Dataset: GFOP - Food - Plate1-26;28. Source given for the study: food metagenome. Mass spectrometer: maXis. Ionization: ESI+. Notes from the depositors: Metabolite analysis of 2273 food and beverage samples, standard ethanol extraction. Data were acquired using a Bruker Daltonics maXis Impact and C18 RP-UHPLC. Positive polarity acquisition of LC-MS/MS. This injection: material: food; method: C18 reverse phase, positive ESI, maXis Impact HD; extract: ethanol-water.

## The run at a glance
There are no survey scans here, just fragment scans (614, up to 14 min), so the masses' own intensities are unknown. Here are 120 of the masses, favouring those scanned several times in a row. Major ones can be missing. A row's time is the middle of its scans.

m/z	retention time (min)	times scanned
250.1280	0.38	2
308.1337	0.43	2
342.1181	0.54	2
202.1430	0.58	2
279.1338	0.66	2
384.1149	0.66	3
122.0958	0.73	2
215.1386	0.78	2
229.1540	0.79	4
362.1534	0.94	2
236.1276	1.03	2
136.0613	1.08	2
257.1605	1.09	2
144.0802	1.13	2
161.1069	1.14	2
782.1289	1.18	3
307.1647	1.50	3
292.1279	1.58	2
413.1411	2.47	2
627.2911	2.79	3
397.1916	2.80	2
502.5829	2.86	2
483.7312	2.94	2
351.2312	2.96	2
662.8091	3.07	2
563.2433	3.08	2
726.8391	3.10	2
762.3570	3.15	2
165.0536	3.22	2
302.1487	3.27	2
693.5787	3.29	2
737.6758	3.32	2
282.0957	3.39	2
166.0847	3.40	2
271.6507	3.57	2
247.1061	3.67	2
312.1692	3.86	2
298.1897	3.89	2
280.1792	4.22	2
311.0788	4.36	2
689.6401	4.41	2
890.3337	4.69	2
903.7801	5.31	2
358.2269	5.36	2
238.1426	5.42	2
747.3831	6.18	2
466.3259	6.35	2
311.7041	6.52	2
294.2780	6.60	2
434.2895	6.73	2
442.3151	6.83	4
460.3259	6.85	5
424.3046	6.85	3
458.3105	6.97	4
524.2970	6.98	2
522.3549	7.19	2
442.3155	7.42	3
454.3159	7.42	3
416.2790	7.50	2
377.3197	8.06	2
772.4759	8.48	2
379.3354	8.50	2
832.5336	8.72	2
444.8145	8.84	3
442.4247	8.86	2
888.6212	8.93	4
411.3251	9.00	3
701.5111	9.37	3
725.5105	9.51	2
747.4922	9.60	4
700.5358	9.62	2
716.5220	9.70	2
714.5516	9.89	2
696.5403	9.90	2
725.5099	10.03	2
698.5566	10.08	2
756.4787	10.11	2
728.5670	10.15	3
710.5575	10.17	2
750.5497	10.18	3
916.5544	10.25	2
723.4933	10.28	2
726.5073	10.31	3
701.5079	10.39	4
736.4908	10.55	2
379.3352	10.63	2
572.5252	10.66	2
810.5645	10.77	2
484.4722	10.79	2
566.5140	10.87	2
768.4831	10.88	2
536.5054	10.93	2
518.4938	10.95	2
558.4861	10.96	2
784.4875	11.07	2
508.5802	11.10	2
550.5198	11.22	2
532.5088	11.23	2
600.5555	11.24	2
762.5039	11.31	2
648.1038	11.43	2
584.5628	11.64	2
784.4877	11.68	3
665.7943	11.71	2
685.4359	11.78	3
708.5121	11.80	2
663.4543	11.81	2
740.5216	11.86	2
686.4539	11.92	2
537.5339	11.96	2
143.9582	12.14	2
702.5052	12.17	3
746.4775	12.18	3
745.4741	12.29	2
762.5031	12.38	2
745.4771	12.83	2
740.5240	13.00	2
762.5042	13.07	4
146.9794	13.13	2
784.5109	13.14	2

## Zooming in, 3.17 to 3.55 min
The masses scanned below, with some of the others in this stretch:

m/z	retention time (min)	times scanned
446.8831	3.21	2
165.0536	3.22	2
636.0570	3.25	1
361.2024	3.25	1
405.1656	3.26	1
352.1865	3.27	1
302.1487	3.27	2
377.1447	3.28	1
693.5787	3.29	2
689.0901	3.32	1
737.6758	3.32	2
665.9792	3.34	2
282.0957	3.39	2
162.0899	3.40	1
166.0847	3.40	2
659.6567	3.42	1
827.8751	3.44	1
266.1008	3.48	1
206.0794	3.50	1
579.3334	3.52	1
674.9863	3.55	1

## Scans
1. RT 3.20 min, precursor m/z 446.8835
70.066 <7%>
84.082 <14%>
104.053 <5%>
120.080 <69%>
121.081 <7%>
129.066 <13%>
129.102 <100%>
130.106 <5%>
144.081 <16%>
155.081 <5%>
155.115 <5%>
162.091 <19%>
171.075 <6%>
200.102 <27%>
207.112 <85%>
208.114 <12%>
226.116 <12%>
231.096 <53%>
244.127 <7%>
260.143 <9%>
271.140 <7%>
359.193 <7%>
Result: By mass alone: 144.081 C10H10N+, 84.082 C5H10N+, 70.066 C4H8N+. Formula: undetermined. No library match.

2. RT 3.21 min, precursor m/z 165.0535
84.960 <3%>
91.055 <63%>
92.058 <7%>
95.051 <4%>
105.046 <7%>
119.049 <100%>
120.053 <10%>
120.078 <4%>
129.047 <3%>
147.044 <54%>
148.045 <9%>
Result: Composition C9H9O3+; not identified further. Class: Cinnamic acids and derivatives.
Peak formulas, by exact mass:
  91.055 C7H7+
  119.049 C8H7O+
  147.044 C9H7O2+

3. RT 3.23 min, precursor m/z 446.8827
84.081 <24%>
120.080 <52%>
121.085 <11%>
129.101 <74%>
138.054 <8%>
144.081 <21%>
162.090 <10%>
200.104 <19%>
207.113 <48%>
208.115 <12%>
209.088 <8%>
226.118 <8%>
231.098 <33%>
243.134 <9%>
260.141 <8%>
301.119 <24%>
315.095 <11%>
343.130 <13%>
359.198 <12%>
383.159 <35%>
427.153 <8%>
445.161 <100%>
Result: By mass alone: 144.081 C10H10N+, 84.081 C5H10N+. Formula: undetermined. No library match.

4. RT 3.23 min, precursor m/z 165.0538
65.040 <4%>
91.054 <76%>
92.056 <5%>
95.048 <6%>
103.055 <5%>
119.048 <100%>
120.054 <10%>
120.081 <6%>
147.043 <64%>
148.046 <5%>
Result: Composition C9H9O3+; not identified further. Class: Cinnamic acids and derivatives.
Peak formulas, by exact mass:
  91.054 C7H7+
  95.048 C6H7O+
  103.055 C8H7+
  119.048 C8H7O+
  147.043 C9H7O2+

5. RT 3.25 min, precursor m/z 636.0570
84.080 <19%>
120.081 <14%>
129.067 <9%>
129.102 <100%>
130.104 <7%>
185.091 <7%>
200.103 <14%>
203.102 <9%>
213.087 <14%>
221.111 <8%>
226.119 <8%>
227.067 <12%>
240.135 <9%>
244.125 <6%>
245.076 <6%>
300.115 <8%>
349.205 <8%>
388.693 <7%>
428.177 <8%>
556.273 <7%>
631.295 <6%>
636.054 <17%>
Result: By mass alone: 120.081 C8H10N+, 84.080 C5H10N+. Formula: undetermined. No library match.

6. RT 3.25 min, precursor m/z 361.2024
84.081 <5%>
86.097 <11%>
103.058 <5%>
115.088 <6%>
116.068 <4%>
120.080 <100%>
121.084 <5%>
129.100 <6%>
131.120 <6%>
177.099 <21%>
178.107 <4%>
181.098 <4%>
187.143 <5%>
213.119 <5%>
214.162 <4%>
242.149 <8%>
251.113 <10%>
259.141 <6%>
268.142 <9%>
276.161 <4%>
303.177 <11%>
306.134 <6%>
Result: By mass alone: 120.080 C8H10N+, 115.088 C5H11N2O+, 86.097 C5H12N+, 84.081 C5H10N+. Formula: undetermined. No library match.

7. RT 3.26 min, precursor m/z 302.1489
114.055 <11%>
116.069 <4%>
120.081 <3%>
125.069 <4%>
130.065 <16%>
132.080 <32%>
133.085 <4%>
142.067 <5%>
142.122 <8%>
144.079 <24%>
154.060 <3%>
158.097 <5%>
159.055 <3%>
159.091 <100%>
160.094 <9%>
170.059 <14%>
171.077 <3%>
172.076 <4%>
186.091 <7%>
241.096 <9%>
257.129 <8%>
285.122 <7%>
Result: Formula C16H19N3O3, ion [M+H]+. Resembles trp-pro (NC(Cc1c[nH]c2ccccc12)C(=O)N1CCCC1C(=O)O) but not peak for peak; possibly an isomer. (Carboxylic acids and derivatives).
Peak formulas, by exact mass:
  132.080 C9H10N+
  144.079 C10H10N+
  159.091 C10H11N2+
  170.059 C11H8NO+
  257.129 C15H17N2O2+
  285.122 C16H17N2O3+

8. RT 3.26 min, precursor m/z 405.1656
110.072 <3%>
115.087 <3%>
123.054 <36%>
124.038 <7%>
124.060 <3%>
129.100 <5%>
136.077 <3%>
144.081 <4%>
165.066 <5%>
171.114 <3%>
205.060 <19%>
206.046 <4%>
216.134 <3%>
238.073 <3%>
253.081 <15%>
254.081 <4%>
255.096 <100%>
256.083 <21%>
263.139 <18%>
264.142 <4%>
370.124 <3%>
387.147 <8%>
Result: Candidate ion formulas, none certain: C20H25N2O7+ 0.32. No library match.

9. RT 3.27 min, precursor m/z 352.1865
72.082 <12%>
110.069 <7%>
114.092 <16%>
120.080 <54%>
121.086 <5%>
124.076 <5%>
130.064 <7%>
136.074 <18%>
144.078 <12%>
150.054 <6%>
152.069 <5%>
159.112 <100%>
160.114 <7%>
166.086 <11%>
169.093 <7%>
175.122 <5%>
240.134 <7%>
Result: Tentatively Ser-Val-Phe, CC(C)C(NC(=O)C(N)CO)C(=O)NC(Cc1ccccc1)C(=O)O or a related isomer (C17H25N3O5, [M+H]+).
Peak formulas, by exact mass:
  72.082 C4H10N+
  110.069 C5H8N3+
  114.092 C6H12NO+
  120.080 C8H10N+
  121.086 C5H13O3+
  124.076 C7H10NO+
  130.064 C9H8N+
  136.074 C8H10NO+
  150.054 C8H8NO2+
  152.069 C8H10NO2+
  159.112 C7H15N2O2+
  166.086 C9H12NO2+
  175.122 C11H15N2+
  240.134 C11H18N3O3+

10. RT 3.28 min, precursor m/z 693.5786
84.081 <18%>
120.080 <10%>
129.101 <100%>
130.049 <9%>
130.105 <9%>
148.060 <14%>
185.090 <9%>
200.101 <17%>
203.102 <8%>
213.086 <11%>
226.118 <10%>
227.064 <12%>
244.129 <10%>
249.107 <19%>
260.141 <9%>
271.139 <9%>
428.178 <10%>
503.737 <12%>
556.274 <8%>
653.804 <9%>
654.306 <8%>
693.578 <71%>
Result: By mass alone: 120.080 C8H10N+, 84.081 C5H10N+. Formula: undetermined. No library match.

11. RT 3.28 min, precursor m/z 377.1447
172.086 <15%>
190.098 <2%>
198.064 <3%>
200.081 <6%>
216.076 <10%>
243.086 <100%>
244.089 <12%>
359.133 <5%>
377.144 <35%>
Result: C17H20N4O6, seen as [M+H]+. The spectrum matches Riboflavin, Cc1cc2nc3c(=O)[nH]c(=O)nc-3n(CC(O)C(O)C(O)CO)c2cc1C (MSI level 2). A positional isomer or stereoisomer could give the same spectrum. Compound class: Pteridines and derivatives.
Peak formulas, by exact mass:
  172.086 C10H10N3+
  198.064 C11H8N3O+
  200.081 C11H10N3O+
  359.133 C17H19N4O5+
  377.144 precursor

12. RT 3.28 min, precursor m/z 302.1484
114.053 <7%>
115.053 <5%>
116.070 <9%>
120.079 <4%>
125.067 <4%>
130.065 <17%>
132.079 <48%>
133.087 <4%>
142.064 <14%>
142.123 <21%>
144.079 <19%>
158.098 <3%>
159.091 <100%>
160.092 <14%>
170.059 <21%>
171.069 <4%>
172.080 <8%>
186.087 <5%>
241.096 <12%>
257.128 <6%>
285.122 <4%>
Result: [M+H]+ of C16H19N3O3; probably trp-pro, NC(Cc1c[nH]c2ccccc12)C(=O)N1CCCC1C(=O)O or a near isomer. Class: Carboxylic acids and derivatives.
Peak formulas, by exact mass:
  114.053 C5H8NO2+
  115.053 C9H7+
  116.070 C5H10NO2+
  120.079 C8H10N+
  130.065 C9H8N+
  132.079 C9H10N+
  142.064 C10H8N+
  142.123 C8H16NO+
  144.079 C10H10N+
  159.091 C10H11N2+
  170.059 C11H8NO+
  186.087 C7H12N3O3+
  241.096 C14H13N2O2+
  257.128 C15H17N2O2+
  285.122 C16H17N2O3+

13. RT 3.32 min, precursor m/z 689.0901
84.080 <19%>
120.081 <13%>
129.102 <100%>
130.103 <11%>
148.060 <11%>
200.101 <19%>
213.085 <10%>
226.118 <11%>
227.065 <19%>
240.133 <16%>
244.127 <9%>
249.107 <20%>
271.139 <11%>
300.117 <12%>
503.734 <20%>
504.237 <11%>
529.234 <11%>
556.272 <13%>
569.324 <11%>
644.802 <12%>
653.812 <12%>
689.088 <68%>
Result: By mass alone: 120.081 C8H10N+, 84.080 C5H10N+. Formula: undetermined. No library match.

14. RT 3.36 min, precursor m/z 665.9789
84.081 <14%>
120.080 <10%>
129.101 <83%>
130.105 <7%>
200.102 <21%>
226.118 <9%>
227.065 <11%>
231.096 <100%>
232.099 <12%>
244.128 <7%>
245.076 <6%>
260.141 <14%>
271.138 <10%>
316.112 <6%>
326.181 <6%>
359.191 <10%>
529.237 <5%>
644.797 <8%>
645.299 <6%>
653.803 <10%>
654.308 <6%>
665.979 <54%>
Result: By mass alone: 84.081 C5H10N+. Formula: undetermined. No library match.

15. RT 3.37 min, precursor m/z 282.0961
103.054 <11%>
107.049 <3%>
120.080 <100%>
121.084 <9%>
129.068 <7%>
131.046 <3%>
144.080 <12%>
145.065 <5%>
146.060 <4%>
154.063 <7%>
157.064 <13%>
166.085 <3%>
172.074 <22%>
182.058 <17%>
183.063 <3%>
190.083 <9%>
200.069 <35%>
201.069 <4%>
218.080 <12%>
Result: C13H16NO6+; most likely C13H15NO6 as [M+H]+. No structure assigned. Class: Carboxylic acids and derivatives.
Peak formulas, by exact mass:
  103.054 C8H7+
  120.080 C8H10N+
  129.068 C10H9+
  144.080 C10H10N+
  145.065 C10H9O+
  154.063 C11H8N+
  157.064 C11H9O+
  172.074 C11H10NO+
  182.058 C12H8NO+
  200.069 C12H10NO2+
  218.080 C12H12NO3+
Ranked candidates for C13H15NO6 [M+H]+:
  O=C(O)CC(O)C(=O)NC(Cc1ccccc1)C(=O)O (in silico) (13%)
  O=C(CC(O)C(=O)O)NC(Cc1ccccc1)C(=O)O (in silico) (7%)
  none of these (80%)

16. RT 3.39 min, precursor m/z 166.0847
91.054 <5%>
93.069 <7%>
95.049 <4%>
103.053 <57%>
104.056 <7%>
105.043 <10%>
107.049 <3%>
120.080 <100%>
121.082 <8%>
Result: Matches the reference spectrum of Phenylalanine. Formula C9H11NO2, ion [M+H]+, structure NC(Cc1ccccc1)C(=O)O. No standard was run, so an isomer is possible. (Organic acids and derivatives > Carboxylic acids and derivatives).
Peak formulas, by exact mass:
  91.054 C7H7+ benzyl/tropylium
  93.069 C7H9+
  95.049 C6H7O+
  103.053 C8H7+
  120.080 C8H10N+ phenylalanine immonium

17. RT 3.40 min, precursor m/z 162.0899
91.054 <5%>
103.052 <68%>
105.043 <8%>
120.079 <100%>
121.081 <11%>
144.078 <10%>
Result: C10H12NO+; most likely C10H11NO as [M+H]+. No structure assigned.
Peak formulas, by exact mass:
  91.054 C7H7+
  103.052 C8H7+
  120.079 C8H10N+

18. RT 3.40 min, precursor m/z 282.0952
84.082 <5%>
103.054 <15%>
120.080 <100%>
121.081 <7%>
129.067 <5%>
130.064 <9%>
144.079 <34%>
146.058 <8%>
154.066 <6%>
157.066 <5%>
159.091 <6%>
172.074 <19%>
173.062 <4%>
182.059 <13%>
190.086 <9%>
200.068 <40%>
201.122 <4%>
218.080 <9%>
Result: C13H16NO6+; most likely C13H15NO6 as [M+H]+. No structure assigned. Class: Carboxylic acids and derivatives.
Peak formulas, by exact mass:
  103.054 C8H7+
  120.080 C8H10N+
  130.064 C9H8N+
  144.079 C10H10N+
  146.058 C9H8NO+
  172.074 C11H10NO+
  182.059 C12H8NO+
  190.086 C11H12NO2+
  200.068 C12H10NO2+
  218.080 C12H12NO3+
Ranked candidates for C13H15NO6 [M+H]+:
  O=C(O)CC(O)C(=O)NC(Cc1ccccc1)C(=O)O (in silico) (13%)
  O=C(CC(O)C(=O)O)NC(Cc1ccccc1)C(=O)O (in silico) (7%)
  none of these (80%)

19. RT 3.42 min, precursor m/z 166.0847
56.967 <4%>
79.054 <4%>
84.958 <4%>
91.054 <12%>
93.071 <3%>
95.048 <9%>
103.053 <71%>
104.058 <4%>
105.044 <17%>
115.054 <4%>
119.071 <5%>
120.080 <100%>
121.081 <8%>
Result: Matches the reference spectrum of Phenylalanine. Formula C9H11NO2, ion [M+H]+, structure NC(Cc1ccccc1)C(=O)O. Belongs to Organic acids and derivatives / Carboxylic acids and derivatives.
Peak formulas, by exact mass:
  79.054 C6H7+
  91.054 C7H7+ benzyl/tropylium
  93.071 C7H9+
  95.048 C6H7O+
  103.053 C8H7+
  120.080 C8H10N+ phenylalanine immonium

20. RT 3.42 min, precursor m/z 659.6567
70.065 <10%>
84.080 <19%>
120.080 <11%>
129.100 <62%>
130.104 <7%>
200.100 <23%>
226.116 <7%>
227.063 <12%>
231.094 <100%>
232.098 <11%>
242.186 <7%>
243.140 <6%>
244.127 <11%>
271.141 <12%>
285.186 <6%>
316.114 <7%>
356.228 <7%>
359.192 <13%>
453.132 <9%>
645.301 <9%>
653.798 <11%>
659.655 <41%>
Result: By mass alone: 84.080 C5H10N+, 70.065 C4H8N+. Formula: undetermined. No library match.

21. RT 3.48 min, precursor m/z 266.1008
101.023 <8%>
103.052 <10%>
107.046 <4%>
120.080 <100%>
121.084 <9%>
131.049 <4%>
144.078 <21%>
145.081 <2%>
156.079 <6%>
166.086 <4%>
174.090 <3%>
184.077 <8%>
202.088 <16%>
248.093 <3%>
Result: [M+H]+ of C13H15NO5; best candidate, uncertain: N-succinyl-phenylalanine, O=C(O)CCC(=O)NC(Cc1ccccc1)C(=O)O. Class: Carboxylic acids and derivatives.
Peak formulas, by exact mass:
  101.023 C4H5O3+
  120.080 C8H10N+
  156.079 C11H10N+
  184.077 C12H10NO+
Ranked candidates for C13H15NO5 [M+H]+:
  N-succinyl-phenylalanine, O=C(O)CCC(=O)NC(Cc1ccccc1)C(=O)O (69%)
  none of these (31%)

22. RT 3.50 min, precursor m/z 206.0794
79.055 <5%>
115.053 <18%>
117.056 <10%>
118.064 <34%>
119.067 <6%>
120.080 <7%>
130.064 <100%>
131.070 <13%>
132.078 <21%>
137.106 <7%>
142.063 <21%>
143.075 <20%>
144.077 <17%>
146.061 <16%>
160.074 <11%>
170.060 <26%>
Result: Putatively Indolelactic acid (C11H11NO3, [M+H]+): O=C(O)C(O)Cc1c[nH]c2ccccc12 Regioisomers cannot be ruled out by MS2. Belongs to Indoles and derivatives.
Peak formulas, by exact mass:
  115.053 C9H7+
  118.064 C8H8N+
  130.064 C9H8N+ indolylmethyl (quinolinium)
  146.061 C9H8NO+
  160.074 C10H10NO+
  170.060 C11H8NO+

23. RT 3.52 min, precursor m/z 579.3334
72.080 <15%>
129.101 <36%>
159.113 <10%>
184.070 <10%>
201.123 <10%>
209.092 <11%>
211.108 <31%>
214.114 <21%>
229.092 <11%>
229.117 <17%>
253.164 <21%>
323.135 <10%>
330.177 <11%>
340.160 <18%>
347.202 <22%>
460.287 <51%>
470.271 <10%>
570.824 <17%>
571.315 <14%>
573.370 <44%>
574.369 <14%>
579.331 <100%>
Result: By mass alone: 72.080 C4H10N+. Formula: undetermined. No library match.

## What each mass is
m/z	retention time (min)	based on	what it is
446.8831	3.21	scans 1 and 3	unknown
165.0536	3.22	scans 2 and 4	C9H9O3+
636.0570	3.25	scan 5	unknown
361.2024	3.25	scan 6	unknown
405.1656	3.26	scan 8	unknown
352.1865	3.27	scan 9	tentatively Ser-Val-Phe or an isomer, C17H25N3O5 [M+H]+
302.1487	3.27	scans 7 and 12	likely trp-pro or an isomer, C16H19N3O3 [M+H]+
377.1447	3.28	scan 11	putatively Riboflavin, C17H20N4O6 [M+H]+
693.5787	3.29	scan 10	unknown
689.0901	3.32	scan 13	unknown
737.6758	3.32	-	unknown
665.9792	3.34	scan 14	unknown
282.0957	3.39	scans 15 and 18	probably C13H15NO6 [M+H]+
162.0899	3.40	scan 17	probably C10H11NO [M+H]+
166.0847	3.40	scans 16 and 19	putatively Phenylalanine, C9H11NO2 [M+H]+
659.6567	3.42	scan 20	unknown
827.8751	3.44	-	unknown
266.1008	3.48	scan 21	tentatively N-succinyl-phenylalanine, C13H15NO5 [M+H]+
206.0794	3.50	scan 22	putatively Indolelactic acid, C11H11NO3 [M+H]+
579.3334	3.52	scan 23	unknown
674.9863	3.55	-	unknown